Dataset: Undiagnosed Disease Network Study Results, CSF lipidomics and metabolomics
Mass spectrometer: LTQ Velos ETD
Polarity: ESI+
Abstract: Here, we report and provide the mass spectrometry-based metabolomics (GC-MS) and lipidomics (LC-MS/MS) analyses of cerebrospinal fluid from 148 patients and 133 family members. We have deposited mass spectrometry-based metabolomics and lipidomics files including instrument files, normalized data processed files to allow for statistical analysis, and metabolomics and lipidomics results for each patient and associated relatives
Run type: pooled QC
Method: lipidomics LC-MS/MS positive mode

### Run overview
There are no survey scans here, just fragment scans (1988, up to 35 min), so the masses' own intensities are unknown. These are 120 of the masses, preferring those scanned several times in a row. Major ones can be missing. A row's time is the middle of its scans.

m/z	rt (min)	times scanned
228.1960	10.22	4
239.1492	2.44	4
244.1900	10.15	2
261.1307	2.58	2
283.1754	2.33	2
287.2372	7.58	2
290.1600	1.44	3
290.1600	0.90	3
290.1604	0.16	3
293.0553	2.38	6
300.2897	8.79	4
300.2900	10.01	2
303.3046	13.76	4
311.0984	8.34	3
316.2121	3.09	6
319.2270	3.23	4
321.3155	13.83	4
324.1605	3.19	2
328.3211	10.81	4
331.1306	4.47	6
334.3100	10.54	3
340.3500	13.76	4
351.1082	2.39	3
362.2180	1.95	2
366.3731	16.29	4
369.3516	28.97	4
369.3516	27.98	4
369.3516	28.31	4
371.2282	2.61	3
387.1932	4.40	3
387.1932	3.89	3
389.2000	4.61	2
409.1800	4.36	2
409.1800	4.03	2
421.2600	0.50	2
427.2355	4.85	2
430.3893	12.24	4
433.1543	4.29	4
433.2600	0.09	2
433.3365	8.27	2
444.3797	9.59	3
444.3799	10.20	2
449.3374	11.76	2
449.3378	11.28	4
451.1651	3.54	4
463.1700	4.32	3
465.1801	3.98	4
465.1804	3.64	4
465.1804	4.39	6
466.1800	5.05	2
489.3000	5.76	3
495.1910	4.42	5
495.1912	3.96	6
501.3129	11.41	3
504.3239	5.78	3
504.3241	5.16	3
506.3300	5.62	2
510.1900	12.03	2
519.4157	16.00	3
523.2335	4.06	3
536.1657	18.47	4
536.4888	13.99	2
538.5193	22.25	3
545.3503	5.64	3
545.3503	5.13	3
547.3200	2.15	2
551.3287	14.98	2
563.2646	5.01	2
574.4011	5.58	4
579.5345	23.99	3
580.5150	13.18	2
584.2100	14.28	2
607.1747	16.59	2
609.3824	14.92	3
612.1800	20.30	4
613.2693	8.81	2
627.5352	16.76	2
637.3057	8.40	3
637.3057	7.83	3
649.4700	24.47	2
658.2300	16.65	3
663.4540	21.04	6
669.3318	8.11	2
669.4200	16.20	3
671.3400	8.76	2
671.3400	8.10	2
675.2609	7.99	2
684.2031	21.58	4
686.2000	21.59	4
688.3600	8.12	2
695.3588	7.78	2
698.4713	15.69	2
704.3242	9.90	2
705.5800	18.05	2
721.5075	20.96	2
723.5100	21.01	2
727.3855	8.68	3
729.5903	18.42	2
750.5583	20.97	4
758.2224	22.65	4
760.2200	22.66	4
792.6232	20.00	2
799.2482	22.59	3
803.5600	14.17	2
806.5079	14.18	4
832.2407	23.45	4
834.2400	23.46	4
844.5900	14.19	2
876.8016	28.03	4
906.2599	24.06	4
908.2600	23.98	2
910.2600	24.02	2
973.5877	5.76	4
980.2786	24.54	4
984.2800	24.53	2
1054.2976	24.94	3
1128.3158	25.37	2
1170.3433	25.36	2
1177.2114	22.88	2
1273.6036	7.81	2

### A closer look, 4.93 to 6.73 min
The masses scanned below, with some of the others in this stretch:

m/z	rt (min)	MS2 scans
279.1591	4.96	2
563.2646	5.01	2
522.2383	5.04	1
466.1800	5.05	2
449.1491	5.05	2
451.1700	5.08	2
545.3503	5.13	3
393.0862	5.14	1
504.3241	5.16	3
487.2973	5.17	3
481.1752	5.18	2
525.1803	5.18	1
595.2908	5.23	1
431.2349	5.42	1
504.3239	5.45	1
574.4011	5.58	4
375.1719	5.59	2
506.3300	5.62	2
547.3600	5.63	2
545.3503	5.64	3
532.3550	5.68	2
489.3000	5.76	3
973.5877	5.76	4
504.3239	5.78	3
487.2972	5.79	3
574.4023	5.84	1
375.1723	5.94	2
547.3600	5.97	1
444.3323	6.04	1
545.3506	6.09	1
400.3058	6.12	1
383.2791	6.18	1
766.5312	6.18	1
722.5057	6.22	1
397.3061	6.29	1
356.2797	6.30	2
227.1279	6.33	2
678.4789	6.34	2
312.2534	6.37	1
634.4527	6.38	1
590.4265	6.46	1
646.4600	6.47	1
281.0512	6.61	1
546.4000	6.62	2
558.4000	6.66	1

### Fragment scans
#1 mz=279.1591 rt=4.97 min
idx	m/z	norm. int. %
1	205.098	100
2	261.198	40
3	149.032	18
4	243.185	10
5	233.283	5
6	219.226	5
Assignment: Ion formula C16H23O4+; adduct and structure open. A better scan would help confirm this. Much of the strong signal is not assigned to this ion.

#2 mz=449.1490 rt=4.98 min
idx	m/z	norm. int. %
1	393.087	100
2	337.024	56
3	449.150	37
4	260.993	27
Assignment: Neutral losses: C4H8 to 393.087. Candidate ion formulas, none certain: C20H25N4O6S+ 0.50; C19H31O8P2+ 0.35; C24H27NaO5P+ 0.08. Top candidate: [M+H]+ of C20H24N4O6S. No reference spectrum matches.

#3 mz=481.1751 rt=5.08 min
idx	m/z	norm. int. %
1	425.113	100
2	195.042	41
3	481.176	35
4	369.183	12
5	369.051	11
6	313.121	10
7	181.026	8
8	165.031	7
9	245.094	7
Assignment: Neutral losses: C4H8 to 425.113. Candidate ion formulas, none certain: C20H35O9P2+ 0.46; C25H31NaO6P+ 0.19. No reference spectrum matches.

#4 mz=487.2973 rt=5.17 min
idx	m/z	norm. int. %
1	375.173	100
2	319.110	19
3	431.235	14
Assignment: Neutral losses: C4H8 to 431.235. Tentatively CC(C)(C)c1cc2c(c(C(C)(C)C)c1)OP(=O)(O)Oc1c(cc(C(C)(C)C)cc1C(C)(C)C)C2 (C29H43O4P, [M+H]+). Likely class: Organic phosphoric acids and derivatives.
Possible structures for C29H43O4P [M+H]+ (probability):
CC(C)(C)c1cc2c(c(C(C)(C)C)c1)OP(=O)(O)Oc1c(cc(C(C)(C)C)cc1C(C)(C)C)C2, p=54%
CC(C)(C)c1ccc2c(C(C)(C)C)c1Cc1c(C(C)(C)C)ccc(c1C(C)(C)C)OP(=O)(O)O2, p=4%
COP1(=O)Oc2c(cc(C(C)(C)C)cc2C(C)(C)C)-c2cc(C(C)(C)C)cc(C(C)(C)C)c2O1, p=4%
CC(C)(C)c1cc2c(c(C(C)(C)C)c1)Cc1c(cc(C(C)(C)C)cc1C(C)(C)C)OP(=O)(O)O2, p=4%
something else, p=34%

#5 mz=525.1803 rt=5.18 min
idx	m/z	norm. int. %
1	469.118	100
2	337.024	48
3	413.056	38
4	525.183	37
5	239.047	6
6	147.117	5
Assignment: Neutral losses: C4H8 to 469.118. Ion formula probably C25H35O8P2+.
Possible structures for C25H34O8P2 [M+H]+ (probability):
CC(C)(C)c1ccc(OP2(=O)OCC3(COP(=O)(Oc4ccccc4)OC3)CO2)c(C(C)(C)C)c1 (in silico), p=13%
something else, p=87%

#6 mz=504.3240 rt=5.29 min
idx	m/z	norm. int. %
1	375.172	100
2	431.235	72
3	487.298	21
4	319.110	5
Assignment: Neutral losses: NH3 to 487.298. Ion formula probably C29H47NO4P+.
Possible structures for C29H43O4P [M+NH4]+ (probability):
CC(C)(C)c1cc2c(c(C(C)(C)C)c1)OP(=O)(O)Oc1c(cc(C(C)(C)C)cc1C(C)(C)C)C2, p=47%
something else, p=53%

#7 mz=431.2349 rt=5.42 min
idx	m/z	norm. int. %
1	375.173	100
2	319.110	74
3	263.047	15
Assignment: Neutral losses: C4H8 to 375.173. Candidate ion formulas, none certain: C25H36O4P+ 0.29. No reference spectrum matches.

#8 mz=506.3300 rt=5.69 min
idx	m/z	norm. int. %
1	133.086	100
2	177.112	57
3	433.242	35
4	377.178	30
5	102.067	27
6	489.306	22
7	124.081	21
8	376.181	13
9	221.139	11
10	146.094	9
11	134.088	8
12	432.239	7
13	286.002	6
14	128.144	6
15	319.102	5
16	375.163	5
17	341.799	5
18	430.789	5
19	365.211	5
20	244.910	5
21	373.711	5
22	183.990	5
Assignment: Fragments with one fitting formula: 133.086 C6H13O3+. Possible markers: 133.086 (polyethylene glycol unit). Candidate ion formulas, none certain: C29H48NO4S+ 0.67. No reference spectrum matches.

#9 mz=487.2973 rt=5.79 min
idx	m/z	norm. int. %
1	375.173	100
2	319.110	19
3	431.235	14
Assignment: Neutral losses: C4H8 to 431.235. Tentatively CC(C)(C)c1cc2c(c(C(C)(C)C)c1)OP(=O)(O)Oc1c(cc(C(C)(C)C)cc1C(C)(C)C)C2 (C29H43O4P, [M+H]+). Likely class: Organic phosphoric acids and derivatives.
Possible structures for C29H43O4P [M+H]+ (probability):
CC(C)(C)c1cc2c(c(C(C)(C)C)c1)OP(=O)(O)Oc1c(cc(C(C)(C)C)cc1C(C)(C)C)C2, p=54%
CC(C)(C)c1ccc2c(C(C)(C)C)c1Cc1c(C(C)(C)C)ccc(c1C(C)(C)C)OP(=O)(O)O2, p=4%
COP1(=O)Oc2c(cc(C(C)(C)C)cc2C(C)(C)C)-c2cc(C(C)(C)C)cc(C(C)(C)C)c2O1, p=4%
CC(C)(C)c1cc2c(c(C(C)(C)C)c1)Cc1c(cc(C(C)(C)C)cc1C(C)(C)C)OP(=O)(O)O2, p=4%
something else, p=34%

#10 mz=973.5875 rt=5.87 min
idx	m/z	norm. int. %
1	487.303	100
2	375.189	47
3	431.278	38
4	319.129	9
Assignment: Ion formula probably C58H87O8P2+. A better scan would help confirm this.

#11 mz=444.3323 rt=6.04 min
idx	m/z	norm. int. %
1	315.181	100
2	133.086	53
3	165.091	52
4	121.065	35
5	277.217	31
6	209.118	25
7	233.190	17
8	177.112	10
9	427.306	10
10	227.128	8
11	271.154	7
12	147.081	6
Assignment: Likely CC(C)(C)CC(C)(C)c1ccc(OCCOCCOCCOCCOCCO)cc1 (C24H42O6, [M+NH4]+). Likely class: Benzene and substituted derivatives.
Possible structures for C24H42O6 [M+NH4]+ (probability):
CC(C)(C)CC(C)(C)c1ccc(OCCOCCOCCOCCOCCO)cc1, p=71%
CCCCCC(C)(C)c1ccc(OCCOCCOCCOCCOCCO)cc1, p=4%
something else, p=25%

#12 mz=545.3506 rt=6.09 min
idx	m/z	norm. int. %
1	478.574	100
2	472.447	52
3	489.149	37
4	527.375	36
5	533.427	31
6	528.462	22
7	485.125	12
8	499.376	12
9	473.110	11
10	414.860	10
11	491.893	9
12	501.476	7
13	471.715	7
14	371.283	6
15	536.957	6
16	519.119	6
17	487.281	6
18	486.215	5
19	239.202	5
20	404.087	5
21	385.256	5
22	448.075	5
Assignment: Ion formula probably C31H50N2O4P+. Another ion of the same compound would help confirm this. Much of the strong signal is not assigned to this ion.

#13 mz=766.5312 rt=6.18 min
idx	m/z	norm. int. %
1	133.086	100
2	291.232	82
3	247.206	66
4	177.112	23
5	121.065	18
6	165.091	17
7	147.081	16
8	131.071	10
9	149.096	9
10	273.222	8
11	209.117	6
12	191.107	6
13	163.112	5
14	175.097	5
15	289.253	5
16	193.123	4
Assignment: Tentatively CCCCCCCCCc1ccc(OCCOCCOCCOCCOCCOCCOCCOCCOCCOCCOCCOCCO)cc1 or a related isomer (C39H72O13, [M+NH4]+). Likely class: Phenol ethers.
Possible structures for C39H72O13 [M+NH4]+ (probability):
CCCCCCCCCc1ccc(OCCOCCOCCOCCOCCOCCOCCOCCOCCOCCOCCOCCO)cc1, p=36%
CCC(C)CCC(CC)c1ccc(OCCOCCOCCOCCOCCOCCOCCOCCOCCOCCOCCOCCO)cc1, p=4%
CCCCCCC(C)(C)c1ccc(OCCOCCOCCOCCOCCOCCOCCOCCOCCOCCOCCOCCO)cc1, p=3%
something else, p=57%

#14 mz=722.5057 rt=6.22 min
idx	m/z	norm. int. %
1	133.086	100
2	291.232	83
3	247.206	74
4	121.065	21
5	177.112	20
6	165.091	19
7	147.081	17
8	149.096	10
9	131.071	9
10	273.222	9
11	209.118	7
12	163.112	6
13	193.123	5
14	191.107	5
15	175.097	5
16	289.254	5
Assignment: Tentatively CCCCCCCCCc1ccc(OCCOCCOCCOCCOCCOCCOCCOCCOCCOCCOCCO)cc1 or a related isomer (C37H68O12, [M+NH4]+). Likely class: Phenol ethers.
Possible structures for C37H68O12 [M+NH4]+ (probability):
CCCCCCCCCc1ccc(OCCOCCOCCOCCOCCOCCOCCOCCOCCOCCOCCO)cc1, p=39%
CCCCCCC(C)(C)c1ccc(OCCOCCOCCOCCOCCOCCOCCOCCOCCOCCOCCO)cc1, p=5%
CCC(C)CCC(CC)c1ccc(OCCOCCOCCOCCOCCOCCOCCOCCOCCOCCOCCO)cc1, p=5%
CCCCCC(C)(CC)c1ccc(OCCOCCOCCOCCOCCOCCOCCOCCOCCOCCOCCO)cc1, p=4%
something else, p=47%

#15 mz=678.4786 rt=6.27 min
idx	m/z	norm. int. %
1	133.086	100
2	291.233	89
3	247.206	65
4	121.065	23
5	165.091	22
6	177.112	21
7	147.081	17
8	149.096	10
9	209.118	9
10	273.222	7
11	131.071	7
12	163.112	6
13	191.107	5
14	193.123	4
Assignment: Tentatively CCCCCCCCCc1ccc(OCCOCCOCCOCCOCCOCCOCCOCCOCCOCCO)cc1 or a related isomer (C35H64O11, [M+NH4]+). Likely class: Phenol ethers.
Possible structures for C35H64O11 [M+NH4]+ (probability):
CCCCCCCCCc1ccc(OCCOCCOCCOCCOCCOCCOCCOCCOCCOCCO)cc1, p=34%
CC(C)CC(C)CC(C)c1ccc(OCCOCCOCCOCCOCCOCCOCCOCCOCCOCCO)cc1, p=6%
CCC(C)CCC(CC)c1ccc(OCCOCCOCCOCCOCCOCCOCCOCCOCCOCCO)cc1, p=6%
CCCCCCC(C)(C)c1ccc(OCCOCCOCCOCCOCCOCCOCCOCCOCCOCCO)cc1, p=4%
CC(C)CCCCCCc1ccc(OCCOCCOCCOCCOCCOCCOCCOCCOCCOCCO)cc1, p=3%
something else, p=47%

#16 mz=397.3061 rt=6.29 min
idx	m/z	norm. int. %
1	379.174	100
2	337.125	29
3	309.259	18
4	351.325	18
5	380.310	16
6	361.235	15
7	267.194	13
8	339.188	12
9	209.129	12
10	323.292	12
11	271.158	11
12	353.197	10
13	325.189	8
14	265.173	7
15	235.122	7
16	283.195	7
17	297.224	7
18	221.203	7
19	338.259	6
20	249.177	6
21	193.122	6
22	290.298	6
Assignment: Ion formula C22H41N2O4+; adduct and structure open. Another ion of the same compound would help confirm this. Much of the strong signal is not assigned to this ion.

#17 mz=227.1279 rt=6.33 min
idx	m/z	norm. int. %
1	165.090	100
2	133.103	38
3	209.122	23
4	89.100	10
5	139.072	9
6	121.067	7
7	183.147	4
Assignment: Ion formula probably C12H19O4+.
Possible structures for C12H18O4 [M+H]+ (probability):
1,4,7,10-tetraoxadispiro[4.0.46.65]hexadec-13-ene, C1=CCCC2(OCCO2)C2(CC1)OCCO2, p=14%
CC1(CCC2OCCO2)C(=O)CCCC1=O, p=5%
something else, p=81%

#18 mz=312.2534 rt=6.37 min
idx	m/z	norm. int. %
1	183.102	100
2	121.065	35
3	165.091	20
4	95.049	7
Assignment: Tentatively NP-40, CC(C)(C)CC(C)(C)c1ccc(OCCOCCO)cc1 (C18H30O3, [M+NH4]+).
Possible structures for C18H30O3 [M+NH4]+ (probability):
NP-40, CC(C)(C)CC(C)(C)c1ccc(OCCOCCO)cc1, p=50%
something else, p=50%

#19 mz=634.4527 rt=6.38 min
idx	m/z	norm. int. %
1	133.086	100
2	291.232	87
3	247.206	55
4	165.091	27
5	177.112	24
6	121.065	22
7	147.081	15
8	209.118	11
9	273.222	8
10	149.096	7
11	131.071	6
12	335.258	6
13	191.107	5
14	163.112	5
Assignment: Tentatively Nonoxynol-9, CCCCCCCCCc1ccc(OCCOCCOCCOCCOCCOCCOCCOCCOCCO)cc1 (C33H60O10, [M+NH4]+). Likely class: Phenol ethers.
Possible structures for C33H60O10 [M+NH4]+ (probability):
Nonoxynol-9, CCCCCCCCCc1ccc(OCCOCCOCCOCCOCCOCCOCCOCCOCCO)cc1, p=52%
CCC(C)CCC(CC)c1ccc(OCCOCCOCCOCCOCCOCCOCCOCCOCCO)cc1, p=7%
CCC(C)CC(C)(CC)c1ccc(OCCOCCOCCOCCOCCOCCOCCOCCOCCO)cc1, p=6%
CCCCCCC(C)(C)c1ccc(OCCOCCOCCOCCOCCOCCOCCOCCOCCO)cc1, p=5%
something else, p=30%

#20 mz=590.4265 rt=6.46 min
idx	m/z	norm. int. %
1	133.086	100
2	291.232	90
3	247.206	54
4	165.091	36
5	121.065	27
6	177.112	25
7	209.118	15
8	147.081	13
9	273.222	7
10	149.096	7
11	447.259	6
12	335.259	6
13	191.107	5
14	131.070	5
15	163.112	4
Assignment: Tentatively CCCCCCCCCc1ccc(OCCOCCOCCOCCOCCOCCOCCOCCO)cc1 or a related isomer (C31H56O9, [M+NH4]+).
Possible structures for C31H56O9 [M+NH4]+ (probability):
CCCCCCCCCc1ccc(OCCOCCOCCOCCOCCOCCOCCOCCO)cc1, p=32%
CCCCCCC(C)(C)c1ccc(OCCOCCOCCOCCOCCOCCOCCOCCO)cc1, p=6%
CCC(C)CCC(CC)c1ccc(OCCOCCOCCOCCOCCOCCOCCOCCO)cc1, p=4%
CCCCC(CCCC)c1ccc(OCCOCCOCCOCCOCCOCCOCCOCCO)cc1, p=4%
CCCCCC(C)(CC)c1ccc(OCCOCCOCCOCCOCCOCCOCCOCCO)cc1, p=3%
something else, p=51%

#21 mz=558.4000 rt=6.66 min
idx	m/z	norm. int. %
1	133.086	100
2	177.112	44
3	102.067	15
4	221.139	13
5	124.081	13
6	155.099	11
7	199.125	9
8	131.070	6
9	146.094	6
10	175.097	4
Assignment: Fragments with one fitting formula: 133.086 C6H13O3+, 131.070 C6H11O3+. Possible markers: 133.086 (polyethylene glycol unit). Candidate ion formulas, none certain: C30H56NO8+ 0.76. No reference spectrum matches.

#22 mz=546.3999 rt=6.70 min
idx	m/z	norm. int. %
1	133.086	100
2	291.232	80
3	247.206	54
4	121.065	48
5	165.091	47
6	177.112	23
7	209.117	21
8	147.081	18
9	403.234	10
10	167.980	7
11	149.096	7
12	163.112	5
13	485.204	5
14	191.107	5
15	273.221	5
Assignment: Tentatively CCCCCCCCCc1ccc(OCCOCCOCCOCCOCCOCCOCCO)cc1 or a related isomer (C29H52O8, [M+NH4]+).
Possible structures for C29H52O8 [M+NH4]+ (probability):
CCCCCCCCCc1ccc(OCCOCCOCCOCCOCCOCCOCCO)cc1, p=21%
CCCCCCC(C)(C)c1ccc(OCCOCCOCCOCCOCCOCCOCCO)cc1, p=17%
something else, p=62%

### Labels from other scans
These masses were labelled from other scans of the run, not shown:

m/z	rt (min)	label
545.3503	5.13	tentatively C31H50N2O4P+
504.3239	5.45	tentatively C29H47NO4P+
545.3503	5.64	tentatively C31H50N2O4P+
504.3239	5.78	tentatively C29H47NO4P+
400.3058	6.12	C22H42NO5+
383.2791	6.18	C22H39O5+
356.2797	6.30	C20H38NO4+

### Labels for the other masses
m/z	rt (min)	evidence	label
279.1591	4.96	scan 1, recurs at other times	probably C16H23O4+ (the spectrum may be mixed) (perhaps background, or a peak's tail)
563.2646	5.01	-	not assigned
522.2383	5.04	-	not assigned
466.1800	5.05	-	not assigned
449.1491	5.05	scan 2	not assigned
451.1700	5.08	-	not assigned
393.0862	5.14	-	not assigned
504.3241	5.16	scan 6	tentatively C29H47NO4P+
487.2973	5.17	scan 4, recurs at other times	tentatively CC(C)(C)c1cc2c(c(C(C)(C)C)c1)OP(=O)(O)Oc1c(cc(C(C)(C)C)cc1C(C)(C)C)C2, C29H43O4P [M+H]+, usually a lab contaminant (perhaps background, or a peak's tail)
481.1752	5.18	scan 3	not assigned
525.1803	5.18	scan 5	tentatively C25H35O8P2+
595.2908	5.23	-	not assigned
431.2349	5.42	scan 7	not assigned
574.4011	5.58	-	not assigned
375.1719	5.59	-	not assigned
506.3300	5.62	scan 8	not assigned
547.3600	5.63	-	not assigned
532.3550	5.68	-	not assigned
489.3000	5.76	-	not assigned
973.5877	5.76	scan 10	tentatively C58H87O8P2+
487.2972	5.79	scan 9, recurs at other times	tentatively CC(C)(C)c1cc2c(c(C(C)(C)C)c1)OP(=O)(O)Oc1c(cc(C(C)(C)C)cc1C(C)(C)C)C2, C29H43O4P [M+H]+, usually a lab contaminant (perhaps background, or a peak's tail)
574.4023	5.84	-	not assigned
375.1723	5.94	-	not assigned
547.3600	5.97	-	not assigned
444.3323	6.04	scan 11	likely CC(C)(C)CC(C)(C)c1ccc(OCCOCCOCCOCCOCCO)cc1, C24H42O6 [M+NH4]+, usually a lab contaminant
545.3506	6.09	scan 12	tentatively C31H50N2O4P+ (the spectrum may be mixed)
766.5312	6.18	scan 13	tentatively CCCCCCCCCc1ccc(OCCOCCOCCOCCOCCOCCOCCOCCOCCOCCOCCOCCO)cc1 or an isomer, C39H72O13 [M+NH4]+, usually a lab contaminant
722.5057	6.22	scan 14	tentatively CCCCCCCCCc1ccc(OCCOCCOCCOCCOCCOCCOCCOCCOCCOCCOCCO)cc1 or an isomer, C37H68O12 [M+NH4]+, usually a lab contaminant
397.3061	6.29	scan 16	probably C22H41N2O4+ (the spectrum may be mixed)
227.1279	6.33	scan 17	tentatively C12H19O4+
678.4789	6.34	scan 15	tentatively CCCCCCCCCc1ccc(OCCOCCOCCOCCOCCOCCOCCOCCOCCOCCO)cc1 or an isomer, C35H64O11 [M+NH4]+, usually a lab contaminant
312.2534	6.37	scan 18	tentatively NP-40, C18H30O3 [M+NH4]+, usually a lab contaminant
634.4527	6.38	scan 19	tentatively Nonoxynol-9, C33H60O10 [M+NH4]+, usually a lab contaminant
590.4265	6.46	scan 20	tentatively CCCCCCCCCc1ccc(OCCOCCOCCOCCOCCOCCOCCOCCO)cc1 or an isomer, C31H56O9 [M+NH4]+, usually a lab contaminant
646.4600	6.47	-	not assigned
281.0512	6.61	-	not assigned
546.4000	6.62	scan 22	tentatively CCCCCCCCCc1ccc(OCCOCCOCCOCCOCCOCCOCCO)cc1 or an isomer, C29H52O8 [M+NH4]+, usually a lab contaminant
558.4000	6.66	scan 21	not assigned